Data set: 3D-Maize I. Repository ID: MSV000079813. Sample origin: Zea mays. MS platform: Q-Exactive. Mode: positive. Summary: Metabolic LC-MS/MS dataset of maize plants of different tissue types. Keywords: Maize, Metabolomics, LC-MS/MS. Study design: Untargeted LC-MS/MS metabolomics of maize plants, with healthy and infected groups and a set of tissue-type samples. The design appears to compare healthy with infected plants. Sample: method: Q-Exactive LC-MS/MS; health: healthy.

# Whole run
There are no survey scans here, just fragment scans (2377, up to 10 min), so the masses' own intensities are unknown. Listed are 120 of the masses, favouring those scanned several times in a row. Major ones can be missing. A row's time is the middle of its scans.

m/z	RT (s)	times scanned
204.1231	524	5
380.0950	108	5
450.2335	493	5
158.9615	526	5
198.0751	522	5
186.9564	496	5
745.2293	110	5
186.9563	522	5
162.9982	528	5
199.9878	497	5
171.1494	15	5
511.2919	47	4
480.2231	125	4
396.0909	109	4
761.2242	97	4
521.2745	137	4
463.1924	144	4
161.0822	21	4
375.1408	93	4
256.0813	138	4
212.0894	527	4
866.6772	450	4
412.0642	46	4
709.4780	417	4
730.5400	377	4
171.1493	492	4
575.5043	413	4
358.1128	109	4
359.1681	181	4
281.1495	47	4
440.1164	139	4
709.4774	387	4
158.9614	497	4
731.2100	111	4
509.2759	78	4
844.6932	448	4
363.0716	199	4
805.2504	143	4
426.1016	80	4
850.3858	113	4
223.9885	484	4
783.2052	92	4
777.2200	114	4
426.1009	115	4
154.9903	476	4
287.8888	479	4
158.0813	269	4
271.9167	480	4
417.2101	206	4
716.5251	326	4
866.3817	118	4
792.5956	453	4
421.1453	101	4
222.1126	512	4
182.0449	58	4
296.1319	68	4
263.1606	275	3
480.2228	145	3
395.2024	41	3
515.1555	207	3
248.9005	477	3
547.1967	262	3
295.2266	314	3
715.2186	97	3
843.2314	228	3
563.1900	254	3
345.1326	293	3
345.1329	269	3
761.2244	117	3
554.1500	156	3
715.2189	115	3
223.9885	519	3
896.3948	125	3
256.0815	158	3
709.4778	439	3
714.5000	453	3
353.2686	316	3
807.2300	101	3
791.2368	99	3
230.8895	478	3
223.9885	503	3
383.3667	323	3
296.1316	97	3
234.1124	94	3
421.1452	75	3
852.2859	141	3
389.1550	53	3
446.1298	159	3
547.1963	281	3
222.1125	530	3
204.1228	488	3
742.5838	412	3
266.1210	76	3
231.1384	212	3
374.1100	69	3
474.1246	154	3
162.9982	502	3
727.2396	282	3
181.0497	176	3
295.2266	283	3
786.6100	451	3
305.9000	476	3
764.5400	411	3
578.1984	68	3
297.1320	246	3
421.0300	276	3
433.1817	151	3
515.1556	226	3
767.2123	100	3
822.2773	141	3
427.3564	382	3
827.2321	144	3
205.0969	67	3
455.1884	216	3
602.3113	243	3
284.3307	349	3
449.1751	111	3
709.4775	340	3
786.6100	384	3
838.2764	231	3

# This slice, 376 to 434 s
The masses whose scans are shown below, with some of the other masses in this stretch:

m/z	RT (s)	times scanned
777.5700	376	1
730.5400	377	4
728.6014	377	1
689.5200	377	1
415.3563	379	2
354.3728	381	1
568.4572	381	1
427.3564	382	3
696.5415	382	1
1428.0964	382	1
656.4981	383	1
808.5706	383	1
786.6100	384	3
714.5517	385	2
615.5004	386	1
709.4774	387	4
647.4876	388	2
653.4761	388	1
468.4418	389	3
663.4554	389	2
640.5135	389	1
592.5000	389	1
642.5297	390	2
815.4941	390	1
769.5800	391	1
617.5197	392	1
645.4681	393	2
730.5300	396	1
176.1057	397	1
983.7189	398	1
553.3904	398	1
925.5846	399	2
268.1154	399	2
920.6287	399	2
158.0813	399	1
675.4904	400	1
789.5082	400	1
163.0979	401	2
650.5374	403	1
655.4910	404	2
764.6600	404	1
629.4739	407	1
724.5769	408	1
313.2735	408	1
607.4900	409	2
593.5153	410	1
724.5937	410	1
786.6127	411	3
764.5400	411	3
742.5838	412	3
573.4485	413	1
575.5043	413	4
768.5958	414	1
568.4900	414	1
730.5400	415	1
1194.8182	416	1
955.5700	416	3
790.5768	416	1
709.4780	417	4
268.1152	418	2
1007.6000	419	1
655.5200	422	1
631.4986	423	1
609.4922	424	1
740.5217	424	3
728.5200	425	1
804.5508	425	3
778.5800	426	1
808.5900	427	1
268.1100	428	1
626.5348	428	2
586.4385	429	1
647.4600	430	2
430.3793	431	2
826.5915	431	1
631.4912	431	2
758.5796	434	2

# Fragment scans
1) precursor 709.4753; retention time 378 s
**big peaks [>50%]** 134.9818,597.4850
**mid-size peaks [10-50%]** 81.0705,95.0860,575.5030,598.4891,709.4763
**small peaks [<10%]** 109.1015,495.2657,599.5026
C38H71NaO8P+; most likely C38H71O8P as [M+Na]+. No structure assigned. Likely class: Glycerophospholipids.
Peak formulas, by exact mass: 81.0705 C6H9+; 95.0860 C7H11+; 109.1015 C8H13+; 134.9818 CH5NaO4P+; 599.5026 C37H68NaO4+; 709.4763 C38H71NaO8P+ precursor
Structure candidates for C38H71O8P [M+Na]+, most likely first: CCCCCC=CCC=CCCCCCCCC(=O)OC(COC(=O)CCCCCCCCCCCCCCC)COP(=O)(O)OC, p=0.21; CCCC=CCC=CCCCCCCCC(=O)OC(COC(=O)CCCCCCCCCCCCCCCCC)COP(=O)(O)OC, p=0.04; CCCCCC=CCC=CCCCCCCCCCC(=O)OC(COC(=O)CCCCCCCCCCCCC)COP(=O)(O)OC, p=0.03; CCCCCCC=CCC=CCCCCCCCC(=O)OC(COC(=O)CCCCCCCCCCCCCC)COP(=O)(O)OC, p=0.03; something else, p=0.69

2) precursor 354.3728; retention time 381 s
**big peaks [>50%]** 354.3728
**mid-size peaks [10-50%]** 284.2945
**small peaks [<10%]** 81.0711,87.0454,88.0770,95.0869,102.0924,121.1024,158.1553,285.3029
Likely amylamine-C18:0, CCCCCCCCCCCCCCCCCC(=O)NCCCCC or a close isomer (C23H47NO, [M+H]+). Likely class: Fatty Acyls.
Peak formulas, by exact mass: 102.0924 C5H12NO+; 121.1024 C9H13+; 158.1553 C9H20NO+; 284.2945 C18H38NO+; 354.3728 C23H48NO+ precursor
Structure candidates for C23H47NO [M+H]+, most likely first: amylamine-C18:0, CCCCCCCCCCCCCCCCCC(=O)NCCCCC, p=0.05; CCCCCCCCCCCCCCCCCC(=O)NCC(C)CC (in silico), p=0.05; N-(3-methylbutyl)octadecanamide, CCCCCCCCCCCCCCCCCC(=O)NCCC(C)C, p=0.04; something else, p=0.86

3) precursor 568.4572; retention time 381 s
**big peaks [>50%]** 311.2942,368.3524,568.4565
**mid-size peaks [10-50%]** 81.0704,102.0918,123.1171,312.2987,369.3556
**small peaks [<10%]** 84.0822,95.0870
C33H62NO6+; most likely C33H61NO6 as [M+H]+. No structure assigned. Likely class: Fatty Acyls.
Peak formulas, by exact mass: 81.0704 C6H9+; 102.0918 C5H12NO+; 123.1171 C9H15+; 311.2942 C20H39O2+; 368.3524 C23H46NO2+; 568.4565 C33H62NO6+ precursor
Structure candidates for C33H61NO6 [M+H]+, most likely first: CCCCCCCCCCCCCCCCCC(=O)OCCN1C(C)(C)CC(OC(=O)CCC(=O)O)CC1(C)C (in silico), p=0.22; something else, p=0.78

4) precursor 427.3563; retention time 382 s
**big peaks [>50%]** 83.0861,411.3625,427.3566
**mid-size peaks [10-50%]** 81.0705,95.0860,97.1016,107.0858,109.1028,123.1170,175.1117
The ion is C29H47O2+. Likely class: Steroids and steroid derivatives.
Peak formulas, by exact mass: 81.0705 C6H9+; 83.0861 C6H11+; 95.0860 C7H11+; 97.1016 C7H13+; 107.0858 C8H11+; 123.1170 C9H15+; 175.1117 C12H15O+; 427.3566 C29H47O2+ precursor
Structure candidates for C29H46O2 [M+H]+, most likely first: 6-Hydroxystigmasta-4,22-dien-3-one, CCC(C=CC(C)C1CCC2C3CC(O)C4=CC(=O)CCC4(C)C3CCC12C)C(C)C, p=0.15; 7-Oxostigmasterol, CCC(C=CC(C)C1CCC2C3C(=O)C=C4CC(O)CCC4(C)C3CCC12C)C(C)C, p=0.07; something else, p=0.78

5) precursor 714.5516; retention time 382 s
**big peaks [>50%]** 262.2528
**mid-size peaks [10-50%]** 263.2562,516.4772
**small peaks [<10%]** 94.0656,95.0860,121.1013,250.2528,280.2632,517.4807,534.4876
Tentatively the lipid HexCer 34:2;O3 (C40H75NO9, [M+H]+).
Peak formulas, by exact mass: 94.0656 C6H8N+; 95.0860 C7H11+; 121.1013 C9H13+; 250.2528 C17H32N+; 262.2528 C18H32N+; 280.2632 C18H34NO+; 516.4772 C34H62NO2+; 534.4876 C34H64NO3+

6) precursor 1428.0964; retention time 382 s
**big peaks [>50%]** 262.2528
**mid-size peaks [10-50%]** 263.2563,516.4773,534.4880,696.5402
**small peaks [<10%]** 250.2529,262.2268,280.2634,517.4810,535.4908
Appears at about the same time as scan 5, and together they fit one molecule, C40H75NO9, as [M+H]+ there and [2M+H]+ here. Tentatively the lipid HexCer 34:2;O3 (C40H75NO9, [2M+H]+). This ion alone may not settle the call.
Peak formulas, by exact mass: 250.2529 C17H32N+; 262.2528 C18H32N+; 280.2634 C18H34NO+; 516.4773 C34H62NO2+

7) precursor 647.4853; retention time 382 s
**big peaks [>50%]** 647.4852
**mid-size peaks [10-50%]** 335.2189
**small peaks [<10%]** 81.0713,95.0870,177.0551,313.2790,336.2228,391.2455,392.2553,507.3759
Tentative composition C37H68NaO7+. A better scan would help confirm this.
Peak formulas, by exact mass: 177.0551 C10H9O3+; 335.2189 C18H32NaO4+; 391.2455 C21H36NaO5+; 647.4852 C37H68NaO7+ precursor

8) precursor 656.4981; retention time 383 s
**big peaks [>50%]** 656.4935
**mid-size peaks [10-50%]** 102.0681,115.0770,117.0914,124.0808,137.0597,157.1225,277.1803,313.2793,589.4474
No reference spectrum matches. Formula: undetermined. Fragments with one fitting formula: 117.0914 C6H13O2+.

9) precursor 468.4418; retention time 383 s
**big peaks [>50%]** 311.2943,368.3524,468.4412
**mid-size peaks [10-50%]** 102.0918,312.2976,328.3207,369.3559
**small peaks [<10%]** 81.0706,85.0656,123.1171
[M+H]+ of C29H57NO3; a weak lead is CCCCCCCCCCCCCCCCCC(=O)OCCN1C(C)(C)CC(O)CC1(C)C or something close to it. Likely class: Fatty Acyls.
Peak formulas, by exact mass: 81.0706 C6H9+; 85.0656 C5H9O+; 102.0918 C5H12NO+; 123.1171 C9H15+; 311.2943 C20H39O2+; 328.3207 C20H42NO2+; 368.3524 C23H46NO2+; 468.4412 C29H58NO3+ precursor

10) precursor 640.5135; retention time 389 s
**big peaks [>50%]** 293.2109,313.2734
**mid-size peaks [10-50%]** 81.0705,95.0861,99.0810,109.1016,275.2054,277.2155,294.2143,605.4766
C37H70NO7+; most likely C37H66O7 as [M+NH4]+. No structure assigned. Likely class: Glycerolipids.
Peak formulas, by exact mass: 81.0705 C6H9+; 95.0861 C7H11+; 99.0810 C6H11O+; 109.1016 C8H13+; 277.2155 C18H29O2+; 293.2109 C18H29O3+; 313.2734 C19H37O3+; 605.4766 C37H65O6+

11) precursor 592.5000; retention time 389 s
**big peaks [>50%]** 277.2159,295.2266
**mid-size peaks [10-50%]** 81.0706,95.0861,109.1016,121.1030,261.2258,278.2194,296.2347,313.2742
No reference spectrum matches. Formula: undetermined. Fragments with one fitting formula: 109.1016 C8H13+, 95.0861 C7H11+, 81.0706 C6H9+.

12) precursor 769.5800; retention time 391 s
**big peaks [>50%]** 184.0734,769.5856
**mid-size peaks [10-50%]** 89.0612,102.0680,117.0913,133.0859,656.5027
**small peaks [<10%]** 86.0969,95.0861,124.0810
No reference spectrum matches. Formula: undetermined. Fragments with one fitting formula: 95.0861 C7H11+, 86.0969 C5H12N+.

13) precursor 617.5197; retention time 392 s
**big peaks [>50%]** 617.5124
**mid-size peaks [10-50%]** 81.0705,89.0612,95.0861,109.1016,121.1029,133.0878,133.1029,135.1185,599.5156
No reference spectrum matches. Formula: undetermined. Fragments with one fitting formula: 109.1016 C8H13+, 95.0861 C7H11+, 81.0705 C6H9+.

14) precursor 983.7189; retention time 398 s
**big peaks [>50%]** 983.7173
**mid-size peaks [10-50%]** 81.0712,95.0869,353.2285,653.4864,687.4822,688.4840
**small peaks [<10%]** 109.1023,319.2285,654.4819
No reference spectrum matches. Formula: undetermined. Fragments with one fitting formula: 109.1023 C8H13+.

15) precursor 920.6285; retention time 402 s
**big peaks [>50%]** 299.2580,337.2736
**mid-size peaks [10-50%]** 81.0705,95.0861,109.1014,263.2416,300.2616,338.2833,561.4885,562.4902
[M+NH4]+ of DGDG 15:0_18:2, C48H86O15 (rule-based lipid annotation).
Peak formulas, by exact mass: 81.0705 C6H9+; 95.0861 C7H11+; 109.1014 C8H13+; 299.2580 C18H35O3+; 337.2736 C21H37O3+; 561.4885 C36H65O4+

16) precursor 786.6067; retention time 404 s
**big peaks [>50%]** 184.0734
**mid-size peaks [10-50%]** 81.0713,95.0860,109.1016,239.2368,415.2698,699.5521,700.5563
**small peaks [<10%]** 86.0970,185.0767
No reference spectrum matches. Formula: undetermined. Fragments with one fitting formula: 109.1016 C8H13+, 95.0860 C7H11+, 86.0970 C5H12N+.

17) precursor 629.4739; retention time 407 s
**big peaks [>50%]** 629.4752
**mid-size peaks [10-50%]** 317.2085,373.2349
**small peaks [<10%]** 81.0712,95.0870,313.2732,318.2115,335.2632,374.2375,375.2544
Tentative composition C37H66NaO6+.
Peak formulas, by exact mass: 313.2732 C19H37O3+; 317.2085 C18H30NaO3+; 373.2349 C21H34NaO4+; 375.2544 C23H35O4+; 629.4752 C37H66NaO6+ precursor

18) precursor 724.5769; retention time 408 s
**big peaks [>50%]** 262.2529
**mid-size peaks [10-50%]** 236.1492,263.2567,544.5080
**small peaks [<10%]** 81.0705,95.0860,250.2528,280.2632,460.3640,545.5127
Tentatively the lipid HexCer 36:3;O2 (C42H77NO8, [M+H]+).
Peak formulas, by exact mass: 81.0705 C6H9+; 95.0860 C7H11+; 236.1492 C10H22NO5+; 250.2528 C17H32N+; 262.2529 C18H32N+; 280.2632 C18H34NO+; 460.3640 C25H50NO6+

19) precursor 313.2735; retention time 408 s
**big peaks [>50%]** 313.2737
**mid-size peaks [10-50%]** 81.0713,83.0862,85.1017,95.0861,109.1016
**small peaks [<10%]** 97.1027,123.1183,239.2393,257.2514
Tentatively the lipid MG 16:0 (C19H38O4, [M+H-H2O]+). A better scan would help confirm this.
Peak formulas, by exact mass: 83.0862 C6H11+; 85.1017 C6H13+; 95.0861 C7H11+; 109.1016 C8H13+; 313.2737 C19H37O3+ precursor

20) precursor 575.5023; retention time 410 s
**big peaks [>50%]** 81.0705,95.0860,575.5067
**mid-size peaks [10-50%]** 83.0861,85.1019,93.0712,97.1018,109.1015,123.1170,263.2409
Tentative composition C37H67O4+. The call may need more than this one scan.
Peak formulas, by exact mass: 81.0705 C6H9+; 83.0861 C6H11+; 85.1019 C6H13+; 95.0860 C7H11+; 97.1018 C7H13+; 109.1015 C8H13+; 123.1170 C9H15+; 575.5067 C37H67O4+ precursor

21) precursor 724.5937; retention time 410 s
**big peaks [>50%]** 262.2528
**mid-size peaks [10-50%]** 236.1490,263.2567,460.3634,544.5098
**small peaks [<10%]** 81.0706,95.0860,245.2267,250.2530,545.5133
Tentative composition C43H82NO5S+. A better scan would help confirm this.
Peak formulas, by exact mass: 81.0706 C6H9+; 95.0860 C7H11+; 236.1490 C10H22NO5+; 245.2267 C18H29+; 250.2530 C17H32N+; 262.2528 C18H32N+; 544.5098 C36H66NO2+

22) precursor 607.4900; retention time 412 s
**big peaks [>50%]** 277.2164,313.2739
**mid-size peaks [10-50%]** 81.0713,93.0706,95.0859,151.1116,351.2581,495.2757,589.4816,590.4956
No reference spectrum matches. Formula: undetermined. Precursor loses H2O to 589.4816. Fragments with one fitting formula: 95.0859 C7H11+, 93.0706 C7H9+.

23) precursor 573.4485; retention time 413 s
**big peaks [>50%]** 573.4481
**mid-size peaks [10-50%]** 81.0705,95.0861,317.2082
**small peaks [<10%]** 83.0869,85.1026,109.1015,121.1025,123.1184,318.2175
Tentative composition C34H62NaO5+.
Peak formulas, by exact mass: 81.0705 C6H9+; 95.0861 C7H11+; 109.1015 C8H13+; 317.2082 C18H30NaO3+; 573.4481 C34H62NaO5+ precursor

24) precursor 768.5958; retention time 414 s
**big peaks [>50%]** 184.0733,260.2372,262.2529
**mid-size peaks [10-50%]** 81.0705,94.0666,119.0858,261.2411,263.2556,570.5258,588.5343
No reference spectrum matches. Formula: undetermined. Precursor loses C6H12O6 to 588.5343. Fragments with one fitting formula: 119.0858 C9H11+, 81.0705 C6H9+.

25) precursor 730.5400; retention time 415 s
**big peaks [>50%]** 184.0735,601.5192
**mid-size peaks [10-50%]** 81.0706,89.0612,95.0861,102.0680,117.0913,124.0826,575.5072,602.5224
The ion is C40H77NO8P+. Likely class: Glycerophospholipids.
Peak formulas, by exact mass: 81.0706 C6H9+; 95.0861 C7H11+; 117.0913 C6H13O2+; 184.0735 C5H15NO4P+; 575.5072 C37H67O4+; 601.5192 C39H69O4+

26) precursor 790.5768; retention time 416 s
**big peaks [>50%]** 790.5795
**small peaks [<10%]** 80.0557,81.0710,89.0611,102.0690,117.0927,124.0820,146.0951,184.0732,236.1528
ether phosphatidylcholine; PC O-38:7; C46H80NO7P; [M+H]+.
Peak formulas, by exact mass: 81.0710 C6H9+; 184.0732 C5H15NO4P+; 790.5795 C46H81NO7P+ precursor

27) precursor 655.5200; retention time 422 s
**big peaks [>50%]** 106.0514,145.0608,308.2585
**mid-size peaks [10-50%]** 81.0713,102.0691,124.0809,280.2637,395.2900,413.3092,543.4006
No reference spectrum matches. Formula: undetermined. Fragments with one fitting formula: 145.0608 C5H9N2O3+.

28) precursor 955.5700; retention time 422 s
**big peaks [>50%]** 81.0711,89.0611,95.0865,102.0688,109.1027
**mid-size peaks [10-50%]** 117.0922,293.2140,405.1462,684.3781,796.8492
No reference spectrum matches. Formula: undetermined. Fragments with one fitting formula: 117.0922 C6H13O2+, 95.0865 C7H11+.

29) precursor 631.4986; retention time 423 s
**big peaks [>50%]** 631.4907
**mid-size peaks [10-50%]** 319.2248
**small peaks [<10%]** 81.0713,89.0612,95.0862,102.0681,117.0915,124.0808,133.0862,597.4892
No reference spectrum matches. Formula: undetermined. Fragments with one fitting formula: 117.0915 C6H13O2+, 95.0862 C7H11+.

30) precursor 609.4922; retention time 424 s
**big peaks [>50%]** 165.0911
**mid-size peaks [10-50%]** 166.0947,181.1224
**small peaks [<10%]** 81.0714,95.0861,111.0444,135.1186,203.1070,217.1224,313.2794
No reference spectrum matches. Formula: undetermined. Fragments with one fitting formula: 111.0444 C6H7O2+, 95.0861 C7H11+.

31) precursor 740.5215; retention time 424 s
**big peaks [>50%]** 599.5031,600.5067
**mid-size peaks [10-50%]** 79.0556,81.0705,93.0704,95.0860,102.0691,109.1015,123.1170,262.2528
The ion is C41H75NO8P+. Likely class: Glycerophospholipids. A better scan would help confirm this.
Peak formulas, by exact mass: 81.0705 C6H9+; 93.0704 C7H9+; 95.0860 C7H11+; 109.1015 C8H13+; 123.1170 C9H15+; 262.2528 C18H32N+; 599.5031 C39H67O4+

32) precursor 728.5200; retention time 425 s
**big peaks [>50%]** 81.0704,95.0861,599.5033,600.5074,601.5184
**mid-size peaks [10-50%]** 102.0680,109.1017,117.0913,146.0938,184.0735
Tentative composition C40H75NO8P+.
Peak formulas, by exact mass: 81.0704 C6H9+; 95.0861 C7H11+; 109.1017 C8H13+; 117.0913 C6H13O2+; 184.0735 C5H15NO4P+; 599.5033 C39H67O4+; 601.5184 C39H69O4+
Structure candidates for C40H71O8P [M+NH4]+, most likely first: CCCCCC=CCC=CCCCCCCCC(=O)OCC(COP(=O)(O)OC)OC(=O)CCCCCCCC=CCC=CCCCCC, p=0.13; something else, p=0.87

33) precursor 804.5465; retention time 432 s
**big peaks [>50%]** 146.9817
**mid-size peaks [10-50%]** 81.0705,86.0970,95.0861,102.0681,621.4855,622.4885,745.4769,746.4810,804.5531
Tentatively the lipid PC 36:4 (C44H80NO8P, [M+Na]+).
Peak formulas, by exact mass: 81.0705 C6H9+; 86.0970 C5H12N+; 95.0861 C7H11+; 146.9817 C2H5NaO4P+; 745.4769 C41H71NaO8P+; 804.5531 C44H80NNaO8P+ precursor

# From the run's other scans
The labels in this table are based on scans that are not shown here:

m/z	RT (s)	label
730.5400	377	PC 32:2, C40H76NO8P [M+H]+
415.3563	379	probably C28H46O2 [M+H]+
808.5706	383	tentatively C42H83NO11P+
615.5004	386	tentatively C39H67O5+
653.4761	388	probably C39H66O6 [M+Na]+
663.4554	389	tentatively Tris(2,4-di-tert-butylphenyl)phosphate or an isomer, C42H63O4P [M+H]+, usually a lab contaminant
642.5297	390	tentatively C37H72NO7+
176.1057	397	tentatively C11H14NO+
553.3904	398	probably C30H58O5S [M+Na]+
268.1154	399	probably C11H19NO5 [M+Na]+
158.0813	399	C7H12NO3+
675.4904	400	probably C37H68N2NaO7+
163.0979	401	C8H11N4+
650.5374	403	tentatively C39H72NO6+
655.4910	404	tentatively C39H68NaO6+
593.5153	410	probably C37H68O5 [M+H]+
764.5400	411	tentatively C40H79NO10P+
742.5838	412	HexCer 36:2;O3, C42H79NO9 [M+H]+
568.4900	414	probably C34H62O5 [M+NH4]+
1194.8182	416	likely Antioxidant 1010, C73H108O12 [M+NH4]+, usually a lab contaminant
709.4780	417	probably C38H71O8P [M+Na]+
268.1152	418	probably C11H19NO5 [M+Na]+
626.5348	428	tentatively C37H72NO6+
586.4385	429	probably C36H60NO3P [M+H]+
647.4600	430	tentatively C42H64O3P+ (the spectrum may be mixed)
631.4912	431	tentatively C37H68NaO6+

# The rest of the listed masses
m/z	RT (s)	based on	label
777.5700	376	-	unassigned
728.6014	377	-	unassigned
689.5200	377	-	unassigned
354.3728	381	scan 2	likely amylamine-C18:0 or an isomer, C23H47NO [M+H]+
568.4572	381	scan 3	probably C33H61NO6 [M+H]+
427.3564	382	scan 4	C29H47O2+
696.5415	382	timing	probably [M+H-H2O]+ of the molecule that gives 714.5517 (tentatively HexCer 34:2;O3)
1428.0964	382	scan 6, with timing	probably [2M+H]+ of the molecule that gives 714.5517 (tentatively HexCer 34:2;O3)
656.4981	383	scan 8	unassigned
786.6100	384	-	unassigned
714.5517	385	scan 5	tentatively HexCer 34:2;O3, C40H75NO9 [M+H]+
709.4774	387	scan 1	probably C38H71O8P [M+Na]+
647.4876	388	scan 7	tentatively C37H68NaO7+
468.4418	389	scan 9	tentatively CCCCCCCCCCCCCCCCCC(=O)OCCN1C(C)(C)CC(O)CC1(C)C or an isomer, C29H57NO3 [M+H]+, usually a lab contaminant
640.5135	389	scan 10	probably C37H66O7 [M+NH4]+
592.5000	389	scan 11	unassigned
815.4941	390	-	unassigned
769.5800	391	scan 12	unassigned
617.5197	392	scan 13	unassigned
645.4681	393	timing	probably [M+Na]+ of the molecule that gives 640.5135 (C37H66O7)
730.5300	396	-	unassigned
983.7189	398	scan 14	unassigned
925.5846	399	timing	probably [M+Na]+ of the molecule that gives 920.6287 (DGDG 15:0_18:2)
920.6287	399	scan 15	DGDG 15:0_18:2, C48H86O15 [M+NH4]+
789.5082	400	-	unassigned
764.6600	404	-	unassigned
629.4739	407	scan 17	tentatively C37H66NaO6+
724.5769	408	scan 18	tentatively HexCer 36:3;O2, C42H77NO8 [M+H]+
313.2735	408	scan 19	tentatively MG 16:0, C19H38O4 [M+H-H2O]+
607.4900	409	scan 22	unassigned
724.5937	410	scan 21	tentatively C43H82NO5S+
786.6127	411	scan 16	unassigned
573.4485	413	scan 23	tentatively C34H62NaO5+
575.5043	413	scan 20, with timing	probably [M+H-H2O]+ of the molecule that gives 593.5153 (C37H68O5)
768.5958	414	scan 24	unassigned
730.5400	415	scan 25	C40H77NO8P+
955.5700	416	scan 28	unassigned
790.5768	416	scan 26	PC O-38:7, C46H80NO7P [M+H]+
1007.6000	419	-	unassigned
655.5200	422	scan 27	unassigned
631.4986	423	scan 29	unassigned
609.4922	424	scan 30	unassigned
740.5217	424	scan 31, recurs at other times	probably C41H75NO8P+ (perhaps background, or a peak's tail)
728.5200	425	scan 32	tentatively C40H75NO8P+
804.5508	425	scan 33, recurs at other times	tentatively PC 36:4, C44H80NO8P [M+Na]+ (perhaps background, or a peak's tail)
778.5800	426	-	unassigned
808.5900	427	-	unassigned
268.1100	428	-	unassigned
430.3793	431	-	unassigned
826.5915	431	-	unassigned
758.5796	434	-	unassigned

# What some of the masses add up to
- At 385 s, 3 masses probably come from one molecule, tentatively HexCer 34:2;O3 (C40H75NO9): 714.5517 [M+H]+, 696.5415 [M+H-H2O]+ and 1428.0964 [2M+H]+.
- At 389 s, 2 masses probably come from one molecule, C37H66O7: 640.5135 [M+NH4]+ and 645.4681 [M+Na]+.
- At 399 s, 2 masses probably come from one molecule, DGDG 15:0_18:2 (C48H86O15): 920.6287 [M+NH4]+ and 925.5846 [M+Na]+.
- At 410 s, 2 masses probably come from one molecule, C37H68O5: 593.5153 [M+H]+ and 575.5043 [M+H-H2O]+.